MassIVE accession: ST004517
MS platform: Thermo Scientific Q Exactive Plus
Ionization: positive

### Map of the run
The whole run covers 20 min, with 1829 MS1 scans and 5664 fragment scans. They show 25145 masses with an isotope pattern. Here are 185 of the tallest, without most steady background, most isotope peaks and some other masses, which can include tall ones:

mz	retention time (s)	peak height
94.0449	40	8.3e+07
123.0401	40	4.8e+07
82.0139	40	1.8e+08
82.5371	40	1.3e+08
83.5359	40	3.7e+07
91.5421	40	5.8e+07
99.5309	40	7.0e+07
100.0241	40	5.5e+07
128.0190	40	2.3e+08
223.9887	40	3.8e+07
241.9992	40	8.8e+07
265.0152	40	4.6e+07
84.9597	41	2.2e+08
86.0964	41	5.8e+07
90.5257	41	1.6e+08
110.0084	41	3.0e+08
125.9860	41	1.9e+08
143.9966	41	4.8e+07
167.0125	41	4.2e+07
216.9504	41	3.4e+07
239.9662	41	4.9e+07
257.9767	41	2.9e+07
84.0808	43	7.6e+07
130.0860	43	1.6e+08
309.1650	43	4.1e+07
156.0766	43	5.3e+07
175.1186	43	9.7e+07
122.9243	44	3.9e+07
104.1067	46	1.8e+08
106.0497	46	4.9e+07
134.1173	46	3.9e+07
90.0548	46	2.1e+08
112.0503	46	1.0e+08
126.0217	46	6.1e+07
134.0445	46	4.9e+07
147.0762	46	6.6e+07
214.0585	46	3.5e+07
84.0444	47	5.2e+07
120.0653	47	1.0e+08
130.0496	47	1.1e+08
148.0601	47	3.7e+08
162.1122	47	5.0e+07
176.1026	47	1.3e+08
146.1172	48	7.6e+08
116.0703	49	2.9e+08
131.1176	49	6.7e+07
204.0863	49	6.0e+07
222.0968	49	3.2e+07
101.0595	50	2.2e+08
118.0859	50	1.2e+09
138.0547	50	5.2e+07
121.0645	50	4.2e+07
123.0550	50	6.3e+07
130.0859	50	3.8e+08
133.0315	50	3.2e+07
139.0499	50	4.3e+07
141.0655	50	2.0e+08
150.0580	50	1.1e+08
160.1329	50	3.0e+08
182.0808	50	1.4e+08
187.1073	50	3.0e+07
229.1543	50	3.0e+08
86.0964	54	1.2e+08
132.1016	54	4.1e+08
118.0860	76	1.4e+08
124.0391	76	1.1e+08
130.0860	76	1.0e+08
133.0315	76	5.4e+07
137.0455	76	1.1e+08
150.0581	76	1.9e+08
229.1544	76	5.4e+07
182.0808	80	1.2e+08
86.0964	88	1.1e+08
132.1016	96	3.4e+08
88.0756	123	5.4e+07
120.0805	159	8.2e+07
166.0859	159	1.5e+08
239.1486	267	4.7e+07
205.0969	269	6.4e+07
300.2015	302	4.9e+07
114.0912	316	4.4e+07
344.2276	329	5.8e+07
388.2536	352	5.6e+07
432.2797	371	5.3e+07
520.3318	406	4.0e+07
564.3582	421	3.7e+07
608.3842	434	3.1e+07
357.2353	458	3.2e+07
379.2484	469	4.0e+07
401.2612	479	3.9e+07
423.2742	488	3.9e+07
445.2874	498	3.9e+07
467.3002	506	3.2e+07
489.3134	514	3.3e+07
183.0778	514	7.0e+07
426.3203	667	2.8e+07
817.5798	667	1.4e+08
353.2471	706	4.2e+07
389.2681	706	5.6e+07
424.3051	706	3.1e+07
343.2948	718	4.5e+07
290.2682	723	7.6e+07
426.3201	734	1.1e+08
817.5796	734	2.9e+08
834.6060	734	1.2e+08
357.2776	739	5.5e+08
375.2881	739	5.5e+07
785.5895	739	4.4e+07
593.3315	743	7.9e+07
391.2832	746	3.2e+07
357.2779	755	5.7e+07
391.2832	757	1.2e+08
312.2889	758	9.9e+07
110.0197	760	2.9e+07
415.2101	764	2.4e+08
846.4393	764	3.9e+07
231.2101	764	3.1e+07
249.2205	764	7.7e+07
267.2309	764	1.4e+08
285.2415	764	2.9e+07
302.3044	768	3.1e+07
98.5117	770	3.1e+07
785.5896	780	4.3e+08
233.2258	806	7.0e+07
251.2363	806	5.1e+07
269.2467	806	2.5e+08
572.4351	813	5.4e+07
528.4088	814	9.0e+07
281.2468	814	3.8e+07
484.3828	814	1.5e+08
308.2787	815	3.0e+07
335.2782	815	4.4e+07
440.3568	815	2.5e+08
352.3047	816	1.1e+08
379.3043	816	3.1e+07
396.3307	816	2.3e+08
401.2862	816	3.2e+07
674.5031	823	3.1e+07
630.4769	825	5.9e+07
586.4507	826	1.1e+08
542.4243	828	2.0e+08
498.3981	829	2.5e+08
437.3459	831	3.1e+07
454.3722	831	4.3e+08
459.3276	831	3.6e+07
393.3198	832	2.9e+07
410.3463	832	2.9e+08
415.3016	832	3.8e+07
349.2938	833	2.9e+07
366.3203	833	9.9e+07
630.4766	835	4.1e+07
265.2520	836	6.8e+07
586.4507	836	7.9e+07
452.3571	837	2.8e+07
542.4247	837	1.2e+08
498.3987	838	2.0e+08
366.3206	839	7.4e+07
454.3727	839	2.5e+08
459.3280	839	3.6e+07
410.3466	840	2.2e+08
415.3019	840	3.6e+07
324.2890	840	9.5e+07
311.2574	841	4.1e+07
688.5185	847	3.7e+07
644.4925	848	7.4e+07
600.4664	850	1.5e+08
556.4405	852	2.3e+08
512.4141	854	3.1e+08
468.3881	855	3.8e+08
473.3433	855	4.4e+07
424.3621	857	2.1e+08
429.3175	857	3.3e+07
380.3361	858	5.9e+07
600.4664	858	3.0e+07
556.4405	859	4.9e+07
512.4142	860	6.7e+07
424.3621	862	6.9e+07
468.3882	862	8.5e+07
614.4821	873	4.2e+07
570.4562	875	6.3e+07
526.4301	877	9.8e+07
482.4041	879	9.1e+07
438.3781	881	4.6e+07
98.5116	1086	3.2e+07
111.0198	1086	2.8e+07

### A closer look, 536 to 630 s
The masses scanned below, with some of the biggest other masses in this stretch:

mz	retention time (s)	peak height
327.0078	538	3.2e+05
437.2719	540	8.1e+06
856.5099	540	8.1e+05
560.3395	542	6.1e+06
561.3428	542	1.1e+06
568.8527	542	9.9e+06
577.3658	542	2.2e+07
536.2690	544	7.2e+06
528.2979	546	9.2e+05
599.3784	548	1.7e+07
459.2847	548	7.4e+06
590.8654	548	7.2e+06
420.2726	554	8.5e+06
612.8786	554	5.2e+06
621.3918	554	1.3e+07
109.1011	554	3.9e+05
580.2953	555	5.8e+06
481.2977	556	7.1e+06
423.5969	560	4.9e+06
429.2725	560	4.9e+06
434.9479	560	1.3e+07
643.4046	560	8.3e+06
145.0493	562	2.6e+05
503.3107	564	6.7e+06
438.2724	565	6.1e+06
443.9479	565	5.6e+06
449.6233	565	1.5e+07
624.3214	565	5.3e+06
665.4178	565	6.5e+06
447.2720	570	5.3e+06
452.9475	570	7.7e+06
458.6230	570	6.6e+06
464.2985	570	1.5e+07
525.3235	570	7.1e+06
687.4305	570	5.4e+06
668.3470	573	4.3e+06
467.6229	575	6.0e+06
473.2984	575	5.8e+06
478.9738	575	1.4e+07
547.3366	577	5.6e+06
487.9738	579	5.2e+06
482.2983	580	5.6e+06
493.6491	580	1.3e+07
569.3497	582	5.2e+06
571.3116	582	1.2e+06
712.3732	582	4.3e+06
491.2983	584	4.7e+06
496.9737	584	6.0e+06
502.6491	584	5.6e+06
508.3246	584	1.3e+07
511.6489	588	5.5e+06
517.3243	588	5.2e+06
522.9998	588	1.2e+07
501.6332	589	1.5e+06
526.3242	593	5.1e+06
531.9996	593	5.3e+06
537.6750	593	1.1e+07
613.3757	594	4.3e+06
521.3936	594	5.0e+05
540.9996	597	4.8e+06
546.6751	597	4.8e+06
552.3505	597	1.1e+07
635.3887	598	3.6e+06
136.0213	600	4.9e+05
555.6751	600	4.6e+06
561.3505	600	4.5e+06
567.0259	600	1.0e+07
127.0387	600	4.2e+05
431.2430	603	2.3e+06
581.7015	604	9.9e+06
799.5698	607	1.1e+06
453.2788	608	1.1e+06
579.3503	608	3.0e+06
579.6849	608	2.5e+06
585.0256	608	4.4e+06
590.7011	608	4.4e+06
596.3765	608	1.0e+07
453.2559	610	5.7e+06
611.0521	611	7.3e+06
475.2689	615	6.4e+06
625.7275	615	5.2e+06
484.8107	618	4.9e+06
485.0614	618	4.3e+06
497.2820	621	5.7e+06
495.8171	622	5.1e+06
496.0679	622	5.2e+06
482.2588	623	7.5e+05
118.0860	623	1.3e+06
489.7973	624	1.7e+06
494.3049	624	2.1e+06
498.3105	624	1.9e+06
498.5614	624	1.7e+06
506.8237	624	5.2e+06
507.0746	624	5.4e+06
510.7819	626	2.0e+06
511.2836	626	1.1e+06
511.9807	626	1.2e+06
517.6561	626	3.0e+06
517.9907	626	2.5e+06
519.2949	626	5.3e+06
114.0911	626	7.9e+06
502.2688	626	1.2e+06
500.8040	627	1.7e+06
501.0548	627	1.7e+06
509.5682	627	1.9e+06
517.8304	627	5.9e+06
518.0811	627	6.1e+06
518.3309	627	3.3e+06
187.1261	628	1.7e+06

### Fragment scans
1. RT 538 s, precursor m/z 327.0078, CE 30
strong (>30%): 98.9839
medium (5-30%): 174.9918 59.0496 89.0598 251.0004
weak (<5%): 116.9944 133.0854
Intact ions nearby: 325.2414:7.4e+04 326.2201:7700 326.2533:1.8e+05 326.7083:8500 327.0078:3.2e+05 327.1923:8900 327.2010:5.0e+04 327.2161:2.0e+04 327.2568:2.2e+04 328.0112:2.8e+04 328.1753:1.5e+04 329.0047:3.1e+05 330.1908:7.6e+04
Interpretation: Best ion formula, uncertain: C9H19Cl3O4P+. (p = 0.80).
Chance of each structure for C9H18Cl3O4P [M+H]+: 0.19 Tris(2-chloropropyl) phosphate, CC(Cl)COP(=O)(OCC(C)Cl)OCC(C)Cl | 0.17 Tris(1-chloro-2-propyl)phosphate, CC(CCl)OP(=O)(OC(C)CCl)OC(C)CCl | 0.06 bis(1-chloropropan-2-yl) 2-chloropropyl phosphate, CC(Cl)COP(=O)(OC(C)CCl)OC(C)CCl | 0.04 1-chloropropan-2-yl bis(2-chloropropyl) phosphate, CC(Cl)COP(=O)(OCC(C)Cl)OC(C)CCl | 0.04 Tris(3-chloropropyl) phosphate, O=P(OCCCCl)(OCCCCl)OCCCCl | 0.50 something else
Assigned peaks: m/z 59.0496 C3H7O+

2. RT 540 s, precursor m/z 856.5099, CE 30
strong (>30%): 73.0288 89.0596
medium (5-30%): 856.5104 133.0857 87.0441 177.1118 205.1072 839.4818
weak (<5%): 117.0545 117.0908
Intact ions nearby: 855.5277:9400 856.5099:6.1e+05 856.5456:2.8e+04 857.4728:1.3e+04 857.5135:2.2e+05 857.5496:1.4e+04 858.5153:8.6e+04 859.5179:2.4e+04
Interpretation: Best ion formula, uncertain: C37H78NO20+. (p = 0.66).
Chance of each structure for C37H74O20 [M+NH4]+: 0.27 COC(=O)COCCOCCOCCOCCOCCOCCOCCOCCOCCOCCOCCOCCOCCOCCOCCOCCOCCO | 0.23 O=C(O)CCOCCOCCOCCOCCOCCOCCOCCOCCOCCOCCOCCOCCOCCOCCOCCOCCOCCO | 0.50 something else
Assigned peaks: m/z 73.0288 C3H5O2+ | m/z 87.0441 C4H7O2+ | m/z 89.0596 C4H9O2+ | m/z 177.1118 C8H17O4+ | m/z 205.1072 C9H17O5+ | m/z 839.4818 C37H75O20+ loss of NH3 | m/z 856.5104 C37H78NO20+ (precursor)

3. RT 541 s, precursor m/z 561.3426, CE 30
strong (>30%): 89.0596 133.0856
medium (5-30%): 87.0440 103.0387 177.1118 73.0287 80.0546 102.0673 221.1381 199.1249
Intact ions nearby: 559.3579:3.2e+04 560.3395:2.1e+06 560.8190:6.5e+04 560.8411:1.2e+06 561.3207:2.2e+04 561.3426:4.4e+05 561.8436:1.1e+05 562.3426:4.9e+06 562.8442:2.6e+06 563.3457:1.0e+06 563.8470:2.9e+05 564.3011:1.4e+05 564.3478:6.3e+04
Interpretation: By mass alone: 103.0387 C4H7O3+, 89.0596 C4H9O2+, 87.0440 C4H7O2+, 73.0287 C3H5O2+. Commonly read as 89.0596 (polyethylene glycol unit), though other structures fit. The spectrum may be mixed.

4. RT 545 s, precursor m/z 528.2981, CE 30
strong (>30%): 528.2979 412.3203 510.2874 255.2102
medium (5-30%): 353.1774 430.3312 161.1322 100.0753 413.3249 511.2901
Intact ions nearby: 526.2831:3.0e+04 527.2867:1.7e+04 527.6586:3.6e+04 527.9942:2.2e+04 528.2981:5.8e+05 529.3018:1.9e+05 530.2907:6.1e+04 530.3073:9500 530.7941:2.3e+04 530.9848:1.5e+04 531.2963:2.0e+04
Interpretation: Precursor loses H2O to 510.2874. By mass alone: 161.1322 C12H17+, 100.0753 C5H10NO+. Tentative formulas, best first: C27H48NO5P2+, score 0.21.

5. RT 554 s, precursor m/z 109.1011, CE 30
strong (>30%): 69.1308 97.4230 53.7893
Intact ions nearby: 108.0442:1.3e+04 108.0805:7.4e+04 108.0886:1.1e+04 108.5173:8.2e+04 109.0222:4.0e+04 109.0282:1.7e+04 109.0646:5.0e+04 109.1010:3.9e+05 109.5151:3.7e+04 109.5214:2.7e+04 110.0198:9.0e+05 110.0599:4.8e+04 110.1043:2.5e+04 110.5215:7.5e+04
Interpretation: The ion is C8H13+. Possibly formed in the source. Some main peaks are unassigned, so the spectrum may be mixed.

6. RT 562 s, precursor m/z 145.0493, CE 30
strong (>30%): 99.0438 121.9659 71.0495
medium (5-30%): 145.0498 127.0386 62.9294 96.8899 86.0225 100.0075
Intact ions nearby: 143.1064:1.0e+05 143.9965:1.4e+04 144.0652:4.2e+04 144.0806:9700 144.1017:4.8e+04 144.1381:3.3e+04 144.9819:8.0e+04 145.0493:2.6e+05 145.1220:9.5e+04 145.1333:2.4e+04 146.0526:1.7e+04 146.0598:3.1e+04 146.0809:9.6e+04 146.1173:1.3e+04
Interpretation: The ion is C6H9O4+. This scan alone may not settle the call. (p = 0.98).
Assigned peaks: m/z 71.0495 C4H7O+ loss of C2H2O3 | m/z 99.0438 C5H7O2+ loss of CH2O2 | m/z 127.0386 C6H7O3+ loss of H2O | m/z 145.0498 C6H9O4+ (precursor)

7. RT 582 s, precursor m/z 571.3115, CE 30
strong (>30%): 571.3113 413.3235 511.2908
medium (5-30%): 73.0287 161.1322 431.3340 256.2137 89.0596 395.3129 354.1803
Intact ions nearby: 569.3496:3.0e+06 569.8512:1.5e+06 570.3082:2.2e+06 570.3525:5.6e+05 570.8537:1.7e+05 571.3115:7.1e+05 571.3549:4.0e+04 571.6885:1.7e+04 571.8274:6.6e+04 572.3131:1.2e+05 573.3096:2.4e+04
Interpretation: Ion C29H48NO8S+, likely [M+H]+ of C29H47NO8S; structure open. (p = 0.88) Class: Steroids and steroid derivatives. The selected precursor is its M+1 isotope peak.

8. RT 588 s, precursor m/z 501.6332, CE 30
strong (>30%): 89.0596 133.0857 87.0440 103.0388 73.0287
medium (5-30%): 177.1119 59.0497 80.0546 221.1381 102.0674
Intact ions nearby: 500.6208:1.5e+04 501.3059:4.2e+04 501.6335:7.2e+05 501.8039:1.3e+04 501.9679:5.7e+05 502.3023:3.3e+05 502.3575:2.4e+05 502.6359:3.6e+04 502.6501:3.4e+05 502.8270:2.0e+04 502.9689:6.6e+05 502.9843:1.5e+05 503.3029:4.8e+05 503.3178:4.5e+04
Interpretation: By mass alone: 103.0388 C4H7O3+, 89.0596 C4H9O2+, 87.0440 C4H7O2+, 73.0287 C3H5O2+, 59.0497 C3H7O+. Commonly read as 89.0596 (polyethylene glycol unit), though other structures fit. The spectrum may be mixed.

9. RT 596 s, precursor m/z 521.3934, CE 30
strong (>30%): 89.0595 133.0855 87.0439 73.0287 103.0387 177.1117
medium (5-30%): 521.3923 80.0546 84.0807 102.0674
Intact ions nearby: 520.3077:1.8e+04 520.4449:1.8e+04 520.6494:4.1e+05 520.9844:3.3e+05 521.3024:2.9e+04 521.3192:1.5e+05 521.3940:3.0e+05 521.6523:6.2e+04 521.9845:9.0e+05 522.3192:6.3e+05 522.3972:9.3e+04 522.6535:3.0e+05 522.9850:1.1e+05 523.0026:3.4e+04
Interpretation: By mass alone: 103.0387 C4H7O3+, 89.0595 C4H9O2+, 87.0439 C4H7O2+, 84.0807 C5H10N+, 73.0287 C3H5O2+. Commonly read as 89.0595 (polyethylene glycol unit), though other structures fit. The spectrum may be mixed.

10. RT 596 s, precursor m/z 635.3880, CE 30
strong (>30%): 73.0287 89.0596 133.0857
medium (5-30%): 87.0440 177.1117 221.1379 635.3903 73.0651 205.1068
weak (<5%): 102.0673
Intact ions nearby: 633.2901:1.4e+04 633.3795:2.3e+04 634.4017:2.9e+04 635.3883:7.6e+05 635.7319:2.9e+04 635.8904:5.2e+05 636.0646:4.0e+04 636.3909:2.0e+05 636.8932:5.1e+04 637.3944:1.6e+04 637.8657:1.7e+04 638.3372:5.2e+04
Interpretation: By mass alone: 89.0596 C4H9O2+, 87.0440 C4H7O2+, 73.0651 C4H9O+, 73.0287 C3H5O2+. Commonly read as 89.0596 (polyethylene glycol unit), though other structures fit. Tentative formulas, best first: C30H61NaO10P+, score 0.20.

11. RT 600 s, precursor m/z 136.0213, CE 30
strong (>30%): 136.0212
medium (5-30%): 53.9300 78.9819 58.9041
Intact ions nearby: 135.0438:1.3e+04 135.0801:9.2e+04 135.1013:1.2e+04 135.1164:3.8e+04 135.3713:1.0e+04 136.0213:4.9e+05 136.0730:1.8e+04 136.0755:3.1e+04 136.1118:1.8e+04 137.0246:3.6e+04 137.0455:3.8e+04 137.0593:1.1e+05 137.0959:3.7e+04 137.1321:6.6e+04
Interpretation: Best ion formula, uncertain: C7H6NS+.

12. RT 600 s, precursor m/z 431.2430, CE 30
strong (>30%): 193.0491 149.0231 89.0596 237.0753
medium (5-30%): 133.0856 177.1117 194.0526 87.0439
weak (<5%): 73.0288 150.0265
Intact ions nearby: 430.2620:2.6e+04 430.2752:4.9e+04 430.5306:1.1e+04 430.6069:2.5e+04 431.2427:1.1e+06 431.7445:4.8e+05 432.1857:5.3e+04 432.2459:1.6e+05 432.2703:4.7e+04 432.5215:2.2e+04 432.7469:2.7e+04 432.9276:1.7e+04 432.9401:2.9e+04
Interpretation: By mass alone: 89.0596 C4H9O2+, 87.0439 C4H7O2+. Commonly read as 89.0596 (polyethylene glycol unit), though other structures fit. Tentative formulas, best first: C25H35O6+, score 0.44.

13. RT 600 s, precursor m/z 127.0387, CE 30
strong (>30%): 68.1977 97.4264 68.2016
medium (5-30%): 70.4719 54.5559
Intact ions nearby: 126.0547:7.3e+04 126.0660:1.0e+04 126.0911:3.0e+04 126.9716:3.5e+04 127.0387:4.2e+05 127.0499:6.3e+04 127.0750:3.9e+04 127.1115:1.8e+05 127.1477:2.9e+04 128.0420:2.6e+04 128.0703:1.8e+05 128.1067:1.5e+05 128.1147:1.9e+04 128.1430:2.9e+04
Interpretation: The ion is C6H7O3+. Another ion of the same compound would help confirm this. Some main peaks are unassigned, so the spectrum may be mixed.

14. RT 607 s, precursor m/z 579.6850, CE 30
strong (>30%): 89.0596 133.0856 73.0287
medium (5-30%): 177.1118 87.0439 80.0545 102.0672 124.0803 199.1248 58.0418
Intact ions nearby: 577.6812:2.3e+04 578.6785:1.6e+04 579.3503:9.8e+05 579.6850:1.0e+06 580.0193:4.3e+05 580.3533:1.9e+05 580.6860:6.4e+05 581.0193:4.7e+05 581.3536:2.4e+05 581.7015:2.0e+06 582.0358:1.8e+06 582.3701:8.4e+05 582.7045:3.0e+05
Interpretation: By mass alone: 89.0596 C4H9O2+, 87.0439 C4H7O2+, 73.0287 C3H5O2+. Commonly read as 89.0596 (polyethylene glycol unit), though other structures fit. The spectrum may be mixed.

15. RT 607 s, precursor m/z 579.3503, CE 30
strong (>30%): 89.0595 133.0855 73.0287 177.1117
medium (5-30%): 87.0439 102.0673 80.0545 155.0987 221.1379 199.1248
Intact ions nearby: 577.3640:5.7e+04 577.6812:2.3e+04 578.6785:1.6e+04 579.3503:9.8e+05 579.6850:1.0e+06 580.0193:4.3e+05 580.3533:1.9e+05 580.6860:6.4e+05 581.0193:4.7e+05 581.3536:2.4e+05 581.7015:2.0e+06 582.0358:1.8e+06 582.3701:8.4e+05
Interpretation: By mass alone: 89.0595 C4H9O2+, 87.0439 C4H7O2+, 73.0287 C3H5O2+. Commonly read as 89.0595 (polyethylene glycol unit), though other structures fit. Tentative formulas, best first: C26H52N4O8P+, score 0.41. The spectrum may be mixed.

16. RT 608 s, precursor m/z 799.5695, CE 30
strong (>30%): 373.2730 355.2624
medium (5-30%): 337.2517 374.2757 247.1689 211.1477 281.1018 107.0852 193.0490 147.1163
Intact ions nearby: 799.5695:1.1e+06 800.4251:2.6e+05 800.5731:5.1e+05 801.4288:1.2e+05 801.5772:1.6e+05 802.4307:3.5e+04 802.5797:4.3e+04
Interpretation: The ion is C48H79O9+. Another ion of the same compound would help confirm this. (p = 0.95).
Assigned peaks: m/z 107.0852 C8H11+ | m/z 147.1163 C11H15+ | m/z 193.0490 C10H9O4+ | m/z 211.1477 C16H19+ | m/z 247.1689 C16H23O2+ | m/z 281.1018 C14H17O6+ | m/z 337.2517 C24H33O+ | m/z 355.2624 C24H35O2+ | m/z 373.2730 C24H37O3+

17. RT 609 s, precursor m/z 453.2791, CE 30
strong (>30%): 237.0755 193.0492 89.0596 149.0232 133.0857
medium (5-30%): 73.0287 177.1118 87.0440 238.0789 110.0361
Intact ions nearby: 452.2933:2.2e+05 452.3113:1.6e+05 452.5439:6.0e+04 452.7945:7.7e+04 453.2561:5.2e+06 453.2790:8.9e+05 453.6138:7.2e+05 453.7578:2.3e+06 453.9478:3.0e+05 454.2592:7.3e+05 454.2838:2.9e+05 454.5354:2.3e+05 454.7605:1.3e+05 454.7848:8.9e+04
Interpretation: By mass alone: 89.0596 C4H9O2+, 87.0440 C4H7O2+, 73.0287 C3H5O2+. Commonly read as 89.0596 (polyethylene glycol unit), though other structures fit. The spectrum may be mixed.

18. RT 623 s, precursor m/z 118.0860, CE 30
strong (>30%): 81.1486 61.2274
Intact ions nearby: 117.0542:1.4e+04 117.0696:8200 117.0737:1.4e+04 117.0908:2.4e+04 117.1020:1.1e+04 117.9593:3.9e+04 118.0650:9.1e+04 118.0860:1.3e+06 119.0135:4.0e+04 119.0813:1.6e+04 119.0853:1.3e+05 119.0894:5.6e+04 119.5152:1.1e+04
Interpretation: Best ion formula, uncertain: C5H12NO2+. This scan alone may not settle the call. Some main peaks are unassigned, so the spectrum may be mixed.

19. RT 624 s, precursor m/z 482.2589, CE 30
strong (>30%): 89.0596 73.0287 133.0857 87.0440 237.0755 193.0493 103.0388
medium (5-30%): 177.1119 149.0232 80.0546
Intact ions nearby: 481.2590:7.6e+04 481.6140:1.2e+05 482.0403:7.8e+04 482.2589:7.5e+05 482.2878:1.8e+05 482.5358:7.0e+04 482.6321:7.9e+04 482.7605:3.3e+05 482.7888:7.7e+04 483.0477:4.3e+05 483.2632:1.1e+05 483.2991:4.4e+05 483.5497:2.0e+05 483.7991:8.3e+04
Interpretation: Best ion formula, uncertain: C21H40NO11+. This spectrum alone may not be enough to confirm it. (p = 0.57) The spectrum may be mixed.
Assigned peaks: m/z 73.0287 C3H5O2+ | m/z 87.0440 C4H7O2+ | m/z 89.0596 C4H9O2+ | m/z 103.0388 C4H7O3+ | m/z 149.0232 C8H5O3+ | m/z 177.1119 C8H17O4+ | m/z 193.0493 C10H9O4+ | m/z 237.0755 C12H13O5+

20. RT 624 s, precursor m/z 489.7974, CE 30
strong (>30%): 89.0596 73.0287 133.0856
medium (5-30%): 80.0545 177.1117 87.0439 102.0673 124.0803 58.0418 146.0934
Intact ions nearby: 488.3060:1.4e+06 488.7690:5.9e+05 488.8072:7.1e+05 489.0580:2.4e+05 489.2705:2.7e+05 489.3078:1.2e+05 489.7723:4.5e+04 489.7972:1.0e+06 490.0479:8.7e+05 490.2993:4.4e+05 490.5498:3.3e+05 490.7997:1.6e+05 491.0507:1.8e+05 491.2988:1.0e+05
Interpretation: By mass alone: 89.0596 C4H9O2+, 87.0439 C4H7O2+, 73.0287 C3H5O2+. Commonly read as 89.0596 (polyethylene glycol unit), though other structures fit. The spectrum may be mixed.

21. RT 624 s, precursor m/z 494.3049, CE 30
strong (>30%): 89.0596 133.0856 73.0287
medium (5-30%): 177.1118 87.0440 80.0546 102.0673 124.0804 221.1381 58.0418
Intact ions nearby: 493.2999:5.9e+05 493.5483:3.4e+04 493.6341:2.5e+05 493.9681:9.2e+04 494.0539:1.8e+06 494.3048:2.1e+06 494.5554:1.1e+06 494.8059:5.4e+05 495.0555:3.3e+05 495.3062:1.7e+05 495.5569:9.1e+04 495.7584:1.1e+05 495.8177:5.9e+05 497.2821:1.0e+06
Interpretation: By mass alone: 89.0596 C4H9O2+, 87.0440 C4H7O2+, 73.0287 C3H5O2+. Commonly read as 89.0596 (polyethylene glycol unit), though other structures fit. The spectrum may be mixed.

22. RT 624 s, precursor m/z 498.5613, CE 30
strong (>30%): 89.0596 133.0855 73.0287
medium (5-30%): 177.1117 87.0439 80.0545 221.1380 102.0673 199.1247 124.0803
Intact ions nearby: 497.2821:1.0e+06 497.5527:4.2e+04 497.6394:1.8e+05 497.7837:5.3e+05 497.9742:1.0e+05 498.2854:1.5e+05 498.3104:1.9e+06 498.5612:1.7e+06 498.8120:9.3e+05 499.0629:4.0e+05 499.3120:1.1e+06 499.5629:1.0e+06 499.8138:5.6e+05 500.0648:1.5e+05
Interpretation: By mass alone: 89.0596 C4H9O2+, 87.0439 C4H7O2+, 73.0287 C3H5O2+. Commonly read as 89.0596 (polyethylene glycol unit), though other structures fit. The spectrum may be mixed.

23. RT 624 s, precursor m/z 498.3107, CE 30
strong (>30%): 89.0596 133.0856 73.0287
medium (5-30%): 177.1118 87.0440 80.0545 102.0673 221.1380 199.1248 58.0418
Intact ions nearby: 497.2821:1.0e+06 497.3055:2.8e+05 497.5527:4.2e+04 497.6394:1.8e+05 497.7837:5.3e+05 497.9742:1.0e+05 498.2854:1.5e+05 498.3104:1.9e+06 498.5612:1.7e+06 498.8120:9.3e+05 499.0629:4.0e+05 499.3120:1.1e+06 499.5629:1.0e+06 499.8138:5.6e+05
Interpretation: By mass alone: 89.0596 C4H9O2+, 87.0440 C4H7O2+, 73.0287 C3H5O2+. Commonly read as 89.0596 (polyethylene glycol unit), though other structures fit. The spectrum may be mixed.

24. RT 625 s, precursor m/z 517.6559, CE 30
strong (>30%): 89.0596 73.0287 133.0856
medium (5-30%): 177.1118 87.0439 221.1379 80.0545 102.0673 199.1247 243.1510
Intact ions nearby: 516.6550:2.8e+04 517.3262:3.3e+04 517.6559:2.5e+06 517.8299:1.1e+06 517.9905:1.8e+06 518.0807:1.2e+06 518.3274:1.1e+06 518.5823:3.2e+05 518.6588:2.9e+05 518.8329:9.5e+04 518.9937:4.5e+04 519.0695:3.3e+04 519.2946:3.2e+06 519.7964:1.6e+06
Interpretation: By mass alone: 89.0596 C4H9O2+, 87.0439 C4H7O2+, 73.0287 C3H5O2+. Commonly read as 89.0596 (polyethylene glycol unit), though other structures fit. The spectrum may be mixed.

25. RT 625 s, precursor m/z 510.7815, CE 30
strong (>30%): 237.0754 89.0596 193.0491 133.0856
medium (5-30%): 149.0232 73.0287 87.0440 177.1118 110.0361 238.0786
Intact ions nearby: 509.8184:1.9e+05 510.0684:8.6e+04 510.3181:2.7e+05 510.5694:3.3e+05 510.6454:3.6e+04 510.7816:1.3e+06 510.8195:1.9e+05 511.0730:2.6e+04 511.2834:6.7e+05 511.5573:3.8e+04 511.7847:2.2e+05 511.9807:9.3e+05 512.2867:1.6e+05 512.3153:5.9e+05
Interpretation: By mass alone: 89.0596 C4H9O2+, 87.0440 C4H7O2+, 73.0287 C3H5O2+. Commonly read as 89.0596 (polyethylene glycol unit), though other structures fit. The spectrum may be mixed.

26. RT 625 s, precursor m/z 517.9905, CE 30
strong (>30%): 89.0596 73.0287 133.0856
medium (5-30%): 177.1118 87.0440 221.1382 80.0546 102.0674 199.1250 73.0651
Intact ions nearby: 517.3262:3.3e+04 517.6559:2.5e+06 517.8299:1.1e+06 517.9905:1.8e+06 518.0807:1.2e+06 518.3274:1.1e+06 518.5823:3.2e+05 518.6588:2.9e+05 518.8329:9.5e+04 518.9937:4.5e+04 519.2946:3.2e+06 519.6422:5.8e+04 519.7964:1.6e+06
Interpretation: By mass alone: 89.0596 C4H9O2+, 87.0440 C4H7O2+, 73.0651 C4H9O+, 73.0287 C3H5O2+. Commonly read as 89.0596 (polyethylene glycol unit), though other structures fit. The spectrum may be mixed.

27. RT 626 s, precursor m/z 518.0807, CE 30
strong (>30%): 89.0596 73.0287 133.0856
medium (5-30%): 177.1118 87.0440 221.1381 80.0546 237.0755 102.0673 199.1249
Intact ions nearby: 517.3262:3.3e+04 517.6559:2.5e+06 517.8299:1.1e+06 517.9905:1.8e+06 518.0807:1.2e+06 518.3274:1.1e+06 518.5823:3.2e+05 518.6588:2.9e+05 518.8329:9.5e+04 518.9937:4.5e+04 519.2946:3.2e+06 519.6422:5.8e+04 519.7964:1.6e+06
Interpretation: By mass alone: 89.0596 C4H9O2+, 87.0440 C4H7O2+, 73.0287 C3H5O2+. Commonly read as 89.0596 (polyethylene glycol unit), though other structures fit. The spectrum may be mixed.

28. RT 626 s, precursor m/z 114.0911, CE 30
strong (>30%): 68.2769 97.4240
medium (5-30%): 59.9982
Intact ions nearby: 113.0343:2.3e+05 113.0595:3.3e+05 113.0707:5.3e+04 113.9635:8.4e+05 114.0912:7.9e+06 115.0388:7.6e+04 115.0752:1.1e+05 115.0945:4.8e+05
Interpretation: Best ion formula, uncertain: C6H12NO+. This scan alone may not settle the call. Some main peaks are unassigned, so the spectrum may be mixed.

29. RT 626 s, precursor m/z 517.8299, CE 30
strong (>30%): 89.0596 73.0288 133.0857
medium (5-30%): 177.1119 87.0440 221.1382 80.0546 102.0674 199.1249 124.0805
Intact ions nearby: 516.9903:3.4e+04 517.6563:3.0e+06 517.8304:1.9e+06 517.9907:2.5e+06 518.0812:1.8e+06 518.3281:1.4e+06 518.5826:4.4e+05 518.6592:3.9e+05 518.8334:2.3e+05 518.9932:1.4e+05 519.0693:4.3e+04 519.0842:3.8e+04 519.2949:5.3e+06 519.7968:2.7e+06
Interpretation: Likely multiply charged ion. Another ion of the same compound would help confirm this. (p = 0.90) The spectrum may be mixed.

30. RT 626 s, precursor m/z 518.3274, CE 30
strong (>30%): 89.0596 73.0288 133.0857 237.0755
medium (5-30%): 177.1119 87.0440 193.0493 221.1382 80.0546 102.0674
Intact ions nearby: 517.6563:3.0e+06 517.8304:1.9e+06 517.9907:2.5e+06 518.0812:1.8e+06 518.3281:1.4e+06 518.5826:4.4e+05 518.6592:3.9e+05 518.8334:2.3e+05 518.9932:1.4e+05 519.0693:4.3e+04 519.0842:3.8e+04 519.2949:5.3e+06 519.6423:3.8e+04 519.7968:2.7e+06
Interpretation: By mass alone: 89.0596 C4H9O2+, 87.0440 C4H7O2+, 73.0288 C3H5O2+. Commonly read as 89.0596 (polyethylene glycol unit), though other structures fit. The spectrum may be mixed.

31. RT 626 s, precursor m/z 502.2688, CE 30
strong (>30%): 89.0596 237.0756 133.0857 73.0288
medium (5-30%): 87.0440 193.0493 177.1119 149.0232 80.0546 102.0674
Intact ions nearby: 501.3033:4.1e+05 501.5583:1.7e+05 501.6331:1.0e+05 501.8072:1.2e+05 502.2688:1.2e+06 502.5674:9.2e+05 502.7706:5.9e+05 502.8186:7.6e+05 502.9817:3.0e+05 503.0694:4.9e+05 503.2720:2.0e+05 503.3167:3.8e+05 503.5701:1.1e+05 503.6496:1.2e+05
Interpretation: By mass alone: 89.0596 C4H9O2+, 87.0440 C4H7O2+, 73.0288 C3H5O2+. Commonly read as 89.0596 (polyethylene glycol unit), though other structures fit. The spectrum may be mixed.

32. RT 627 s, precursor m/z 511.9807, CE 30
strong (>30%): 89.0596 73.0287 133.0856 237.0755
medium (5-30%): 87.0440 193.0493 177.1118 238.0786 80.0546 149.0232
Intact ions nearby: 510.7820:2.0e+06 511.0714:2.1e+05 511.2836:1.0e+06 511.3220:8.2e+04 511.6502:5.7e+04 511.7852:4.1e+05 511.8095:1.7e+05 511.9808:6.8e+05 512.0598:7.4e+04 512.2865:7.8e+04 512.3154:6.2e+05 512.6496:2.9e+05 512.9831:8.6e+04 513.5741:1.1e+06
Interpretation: By mass alone: 89.0596 C4H9O2+, 87.0440 C4H7O2+, 73.0287 C3H5O2+. Commonly read as 89.0596 (polyethylene glycol unit), though other structures fit. The spectrum may be mixed.

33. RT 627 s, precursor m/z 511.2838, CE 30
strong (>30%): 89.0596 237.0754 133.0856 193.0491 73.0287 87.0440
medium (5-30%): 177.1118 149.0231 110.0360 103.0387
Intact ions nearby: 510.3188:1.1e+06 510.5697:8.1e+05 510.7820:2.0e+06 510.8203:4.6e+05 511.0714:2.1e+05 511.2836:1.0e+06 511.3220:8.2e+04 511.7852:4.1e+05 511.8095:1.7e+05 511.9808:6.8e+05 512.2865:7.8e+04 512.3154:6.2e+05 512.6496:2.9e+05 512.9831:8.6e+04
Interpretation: By mass alone: 103.0387 C4H7O3+, 89.0596 C4H9O2+, 87.0440 C4H7O2+, 73.0287 C3H5O2+. Commonly read as 89.0596 (polyethylene glycol unit), though other structures fit. The spectrum may be mixed.

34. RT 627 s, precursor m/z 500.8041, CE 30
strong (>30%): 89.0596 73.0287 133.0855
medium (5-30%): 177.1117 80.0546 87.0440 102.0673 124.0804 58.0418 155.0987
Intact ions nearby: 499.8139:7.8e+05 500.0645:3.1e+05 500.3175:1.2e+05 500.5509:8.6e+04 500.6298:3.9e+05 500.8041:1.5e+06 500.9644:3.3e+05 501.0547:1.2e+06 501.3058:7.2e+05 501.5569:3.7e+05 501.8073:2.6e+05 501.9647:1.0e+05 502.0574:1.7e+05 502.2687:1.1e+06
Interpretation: By mass alone: 89.0596 C4H9O2+, 87.0440 C4H7O2+, 73.0287 C3H5O2+. Commonly read as 89.0596 (polyethylene glycol unit), though other structures fit. The spectrum may be mixed.

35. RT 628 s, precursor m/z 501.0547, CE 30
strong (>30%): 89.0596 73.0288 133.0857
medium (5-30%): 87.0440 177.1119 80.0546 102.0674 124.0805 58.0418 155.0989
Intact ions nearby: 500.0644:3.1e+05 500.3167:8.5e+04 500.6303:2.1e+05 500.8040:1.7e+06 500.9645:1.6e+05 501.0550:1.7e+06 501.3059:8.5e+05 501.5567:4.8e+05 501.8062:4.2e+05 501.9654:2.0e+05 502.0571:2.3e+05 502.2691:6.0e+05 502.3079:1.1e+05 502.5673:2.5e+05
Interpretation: By mass alone: 89.0596 C4H9O2+, 87.0440 C4H7O2+, 73.0288 C3H5O2+. Commonly read as 89.0596 (polyethylene glycol unit), though other structures fit. The spectrum may be mixed.

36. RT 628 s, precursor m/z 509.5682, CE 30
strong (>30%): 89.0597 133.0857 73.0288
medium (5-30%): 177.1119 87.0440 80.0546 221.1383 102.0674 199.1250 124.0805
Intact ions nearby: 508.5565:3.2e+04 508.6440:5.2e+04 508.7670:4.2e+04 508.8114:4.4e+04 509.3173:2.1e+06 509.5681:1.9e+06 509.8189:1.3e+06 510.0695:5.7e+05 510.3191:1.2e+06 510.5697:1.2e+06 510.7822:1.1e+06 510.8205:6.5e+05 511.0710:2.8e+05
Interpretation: By mass alone: 89.0597 C4H9O2+, 87.0440 C4H7O2+, 73.0288 C3H5O2+. Commonly read as 89.0597 (polyethylene glycol unit), though other structures fit. The spectrum may be mixed.

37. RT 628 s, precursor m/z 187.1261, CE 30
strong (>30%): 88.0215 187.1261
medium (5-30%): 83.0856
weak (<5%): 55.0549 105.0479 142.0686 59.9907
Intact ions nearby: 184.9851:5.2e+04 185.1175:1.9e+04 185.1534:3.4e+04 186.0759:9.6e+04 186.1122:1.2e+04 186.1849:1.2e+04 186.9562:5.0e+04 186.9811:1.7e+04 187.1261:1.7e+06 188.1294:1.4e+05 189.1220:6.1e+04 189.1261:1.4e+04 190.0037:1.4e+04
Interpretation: Likely 3-cyclohexyl-1,1-dimethylthiourea, CN(C)C(=S)NC1CCCCC1 (C9H18N2S, [M+H]+). (p = 0.75).
Chance of each structure for C9H18N2S [M+H]+: 0.75 3-cyclohexyl-1,1-dimethylthiourea, CN(C)C(=S)NC1CCCCC1 | 0.25 something else
Assigned peaks: m/z 55.0549 C4H7+ loss of C5H12N2S | m/z 83.0856 C6H11+ (*C1CCCCC1) | m/z 88.0215 C3H6NS+ loss of C6H13N | m/z 187.1261 C9H19N2S+ (precursor)

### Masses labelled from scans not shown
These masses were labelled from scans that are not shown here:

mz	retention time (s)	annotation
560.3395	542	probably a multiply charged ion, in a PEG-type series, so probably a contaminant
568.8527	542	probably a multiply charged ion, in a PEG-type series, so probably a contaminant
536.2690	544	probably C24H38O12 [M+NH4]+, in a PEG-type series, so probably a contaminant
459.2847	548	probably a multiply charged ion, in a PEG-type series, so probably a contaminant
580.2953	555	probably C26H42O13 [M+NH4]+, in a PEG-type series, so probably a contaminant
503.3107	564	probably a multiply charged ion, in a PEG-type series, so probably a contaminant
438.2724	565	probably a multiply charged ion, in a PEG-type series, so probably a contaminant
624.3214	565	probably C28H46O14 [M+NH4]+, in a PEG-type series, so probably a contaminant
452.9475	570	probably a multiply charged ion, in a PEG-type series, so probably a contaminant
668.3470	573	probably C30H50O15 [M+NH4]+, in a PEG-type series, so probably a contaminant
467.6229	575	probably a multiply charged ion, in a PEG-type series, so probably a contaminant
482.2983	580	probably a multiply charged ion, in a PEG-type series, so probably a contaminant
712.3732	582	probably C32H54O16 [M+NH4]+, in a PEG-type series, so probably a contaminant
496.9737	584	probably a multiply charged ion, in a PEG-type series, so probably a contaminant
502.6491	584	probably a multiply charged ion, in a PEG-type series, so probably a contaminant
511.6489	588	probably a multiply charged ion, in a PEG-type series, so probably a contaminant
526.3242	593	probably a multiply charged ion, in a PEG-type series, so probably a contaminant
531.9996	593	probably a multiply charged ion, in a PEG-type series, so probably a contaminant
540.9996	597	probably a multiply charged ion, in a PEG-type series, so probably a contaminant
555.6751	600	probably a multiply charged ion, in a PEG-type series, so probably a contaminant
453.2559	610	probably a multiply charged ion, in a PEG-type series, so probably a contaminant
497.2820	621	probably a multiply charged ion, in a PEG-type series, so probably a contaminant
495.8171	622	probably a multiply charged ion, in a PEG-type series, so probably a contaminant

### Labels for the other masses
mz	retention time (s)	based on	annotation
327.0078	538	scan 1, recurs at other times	tentatively C9H19Cl3O4P+ (perhaps background, or a peak's tail)
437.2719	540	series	likely a PEG-type polymer or detergent, one of a series with steps of C2H4O
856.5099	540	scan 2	tentatively C37H78NO20+
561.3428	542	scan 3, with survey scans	probably an isotope peak of 560.3395
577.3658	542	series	likely a PEG-type polymer or detergent, one of a series with steps of C2H4O
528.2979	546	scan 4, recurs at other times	not assigned (perhaps background, or a peak's tail)
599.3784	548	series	likely a PEG-type polymer or detergent, one of a series with steps of C2H4O
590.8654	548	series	likely a PEG-type polymer or detergent, one of a series with steps of C2H4O
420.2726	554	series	likely a PEG-type polymer or detergent, one of a series with steps of C2H4O
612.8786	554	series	likely a PEG-type polymer or detergent, one of a series with steps of C2H4O
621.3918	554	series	likely a PEG-type polymer or detergent, one of a series with steps of C2H4O
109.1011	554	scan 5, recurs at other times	probably C8H13+ (the spectrum may be mixed) (perhaps background, or a peak's tail)
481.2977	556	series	likely a PEG-type polymer or detergent, one of a series with steps of C2H4O
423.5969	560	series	likely a PEG-type polymer or detergent, one of a series with steps of C2H4O
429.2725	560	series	likely a PEG-type polymer or detergent, one of a series with steps of C2H4O
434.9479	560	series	likely a PEG-type polymer or detergent, one of a series with steps of C2H4O
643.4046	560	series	likely a PEG-type polymer or detergent, one of a series with steps of C2H4O
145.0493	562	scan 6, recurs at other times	probably C6H9O4+ (perhaps background, or a peak's tail)
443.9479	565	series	likely a PEG-type polymer or detergent, one of a series with steps of C2H4O
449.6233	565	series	likely a PEG-type polymer or detergent, one of a series with steps of C2H4O
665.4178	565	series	likely a PEG-type polymer or detergent, one of a series with steps of C2H4O
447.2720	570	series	likely a PEG-type polymer or detergent, one of a series with steps of C2H4O
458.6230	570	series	likely a PEG-type polymer or detergent, one of a series with steps of C2H4O
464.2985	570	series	likely a PEG-type polymer or detergent, one of a series with steps of C2H4O
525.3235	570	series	likely a PEG-type polymer or detergent, one of a series with steps of C2H4O
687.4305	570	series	likely a PEG-type polymer or detergent, one of a series with steps of C2H4O
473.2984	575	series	likely a PEG-type polymer or detergent, one of a series with steps of C2H4O
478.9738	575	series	likely a PEG-type polymer or detergent, one of a series with steps of C2H4O
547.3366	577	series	likely a PEG-type polymer or detergent, one of a series with steps of C2H4O
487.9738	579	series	likely a PEG-type polymer or detergent, one of a series with steps of C2H4O
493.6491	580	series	likely a PEG-type polymer or detergent, one of a series with steps of C2H4O
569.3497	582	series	likely a PEG-type polymer or detergent, one of a series with steps of C2H4O
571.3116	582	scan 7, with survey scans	probably an isotope peak of 570.3083
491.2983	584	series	likely a PEG-type polymer or detergent, one of a series with steps of C2H4O
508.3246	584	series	likely a PEG-type polymer or detergent, one of a series with steps of C2H4O
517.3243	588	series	likely a PEG-type polymer or detergent, one of a series with steps of C2H4O
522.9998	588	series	likely a PEG-type polymer or detergent, one of a series with steps of C2H4O
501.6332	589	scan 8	not assigned
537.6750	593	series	likely a PEG-type polymer or detergent, one of a series with steps of C2H4O
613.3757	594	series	likely a PEG-type polymer or detergent, one of a series with steps of C2H4O
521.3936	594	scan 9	not assigned
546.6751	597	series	likely a PEG-type polymer or detergent, one of a series with steps of C2H4O
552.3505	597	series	likely a PEG-type polymer or detergent, one of a series with steps of C2H4O
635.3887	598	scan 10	not assigned
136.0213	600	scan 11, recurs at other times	tentatively C7H6NS+ (perhaps background, or a peak's tail)
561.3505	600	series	likely a PEG-type polymer or detergent, one of a series with steps of C2H4O
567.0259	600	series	likely a PEG-type polymer or detergent, one of a series with steps of C2H4O
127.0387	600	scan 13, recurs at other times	probably C6H7O3+ (the spectrum may be mixed) (perhaps background, or a peak's tail)
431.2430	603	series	likely a PEG-type polymer or detergent, one of a series with steps of C2H4O
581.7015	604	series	likely a PEG-type polymer or detergent, one of a series with steps of C2H4O
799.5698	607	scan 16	probably C48H79O9+
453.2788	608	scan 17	not assigned
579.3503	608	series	likely a PEG-type polymer or detergent, one of a series with steps of C2H4O
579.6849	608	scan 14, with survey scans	probably an isotope peak of 579.3503
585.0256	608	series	likely a PEG-type polymer or detergent, one of a series with steps of C2H4O
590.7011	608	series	likely a PEG-type polymer or detergent, one of a series with steps of C2H4O
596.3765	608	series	likely a PEG-type polymer or detergent, one of a series with steps of C2H4O
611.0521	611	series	likely a PEG-type polymer or detergent, one of a series with steps of C2H4O
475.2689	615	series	likely a PEG-type polymer or detergent, one of a series with steps of C2H4O
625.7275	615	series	likely a PEG-type polymer or detergent, one of a series with steps of C2H4O
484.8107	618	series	likely a PEG-type polymer or detergent, one of a series with steps of C2H4O
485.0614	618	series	likely a PEG-type polymer or detergent, one of a series with steps of C2H4O
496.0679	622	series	likely a PEG-type polymer or detergent, one of a series with steps of C2H4O
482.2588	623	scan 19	tentatively C21H40NO11+ (the spectrum may be mixed)
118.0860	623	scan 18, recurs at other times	tentatively C5H12NO2+ (the spectrum may be mixed) (perhaps background, or a peak's tail)
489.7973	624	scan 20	not assigned
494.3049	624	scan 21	not assigned
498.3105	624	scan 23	not assigned
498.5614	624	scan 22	not assigned
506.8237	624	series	likely a PEG-type polymer or detergent, one of a series with steps of C2H4O
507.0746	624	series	likely a PEG-type polymer or detergent, one of a series with steps of C2H4O
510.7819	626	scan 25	not assigned
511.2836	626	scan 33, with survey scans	probably an isotope peak of 510.7819
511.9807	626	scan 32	not assigned
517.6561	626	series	likely a PEG-type polymer or detergent, one of a series with steps of C2H4O
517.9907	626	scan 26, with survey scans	probably an isotope peak of 517.6561
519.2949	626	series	likely a PEG-type polymer or detergent, one of a series with steps of C2H4O
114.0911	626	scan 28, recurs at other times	tentatively C6H12NO+ (the spectrum may be mixed) (perhaps background, or a peak's tail)
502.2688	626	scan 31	not assigned
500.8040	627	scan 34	not assigned
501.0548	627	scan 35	not assigned
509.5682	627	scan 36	not assigned
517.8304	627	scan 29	probably a multiply charged ion, in a PEG-type series, so probably a contaminant
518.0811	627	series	likely a PEG-type polymer or detergent, one of a series with steps of C2H4O
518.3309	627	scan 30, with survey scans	probably an isotope peak of 517.8304
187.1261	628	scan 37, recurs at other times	likely 3-cyclohexyl-1,1-dimethylthiourea, C9H18N2S [M+H]+ (perhaps background, or a peak's tail)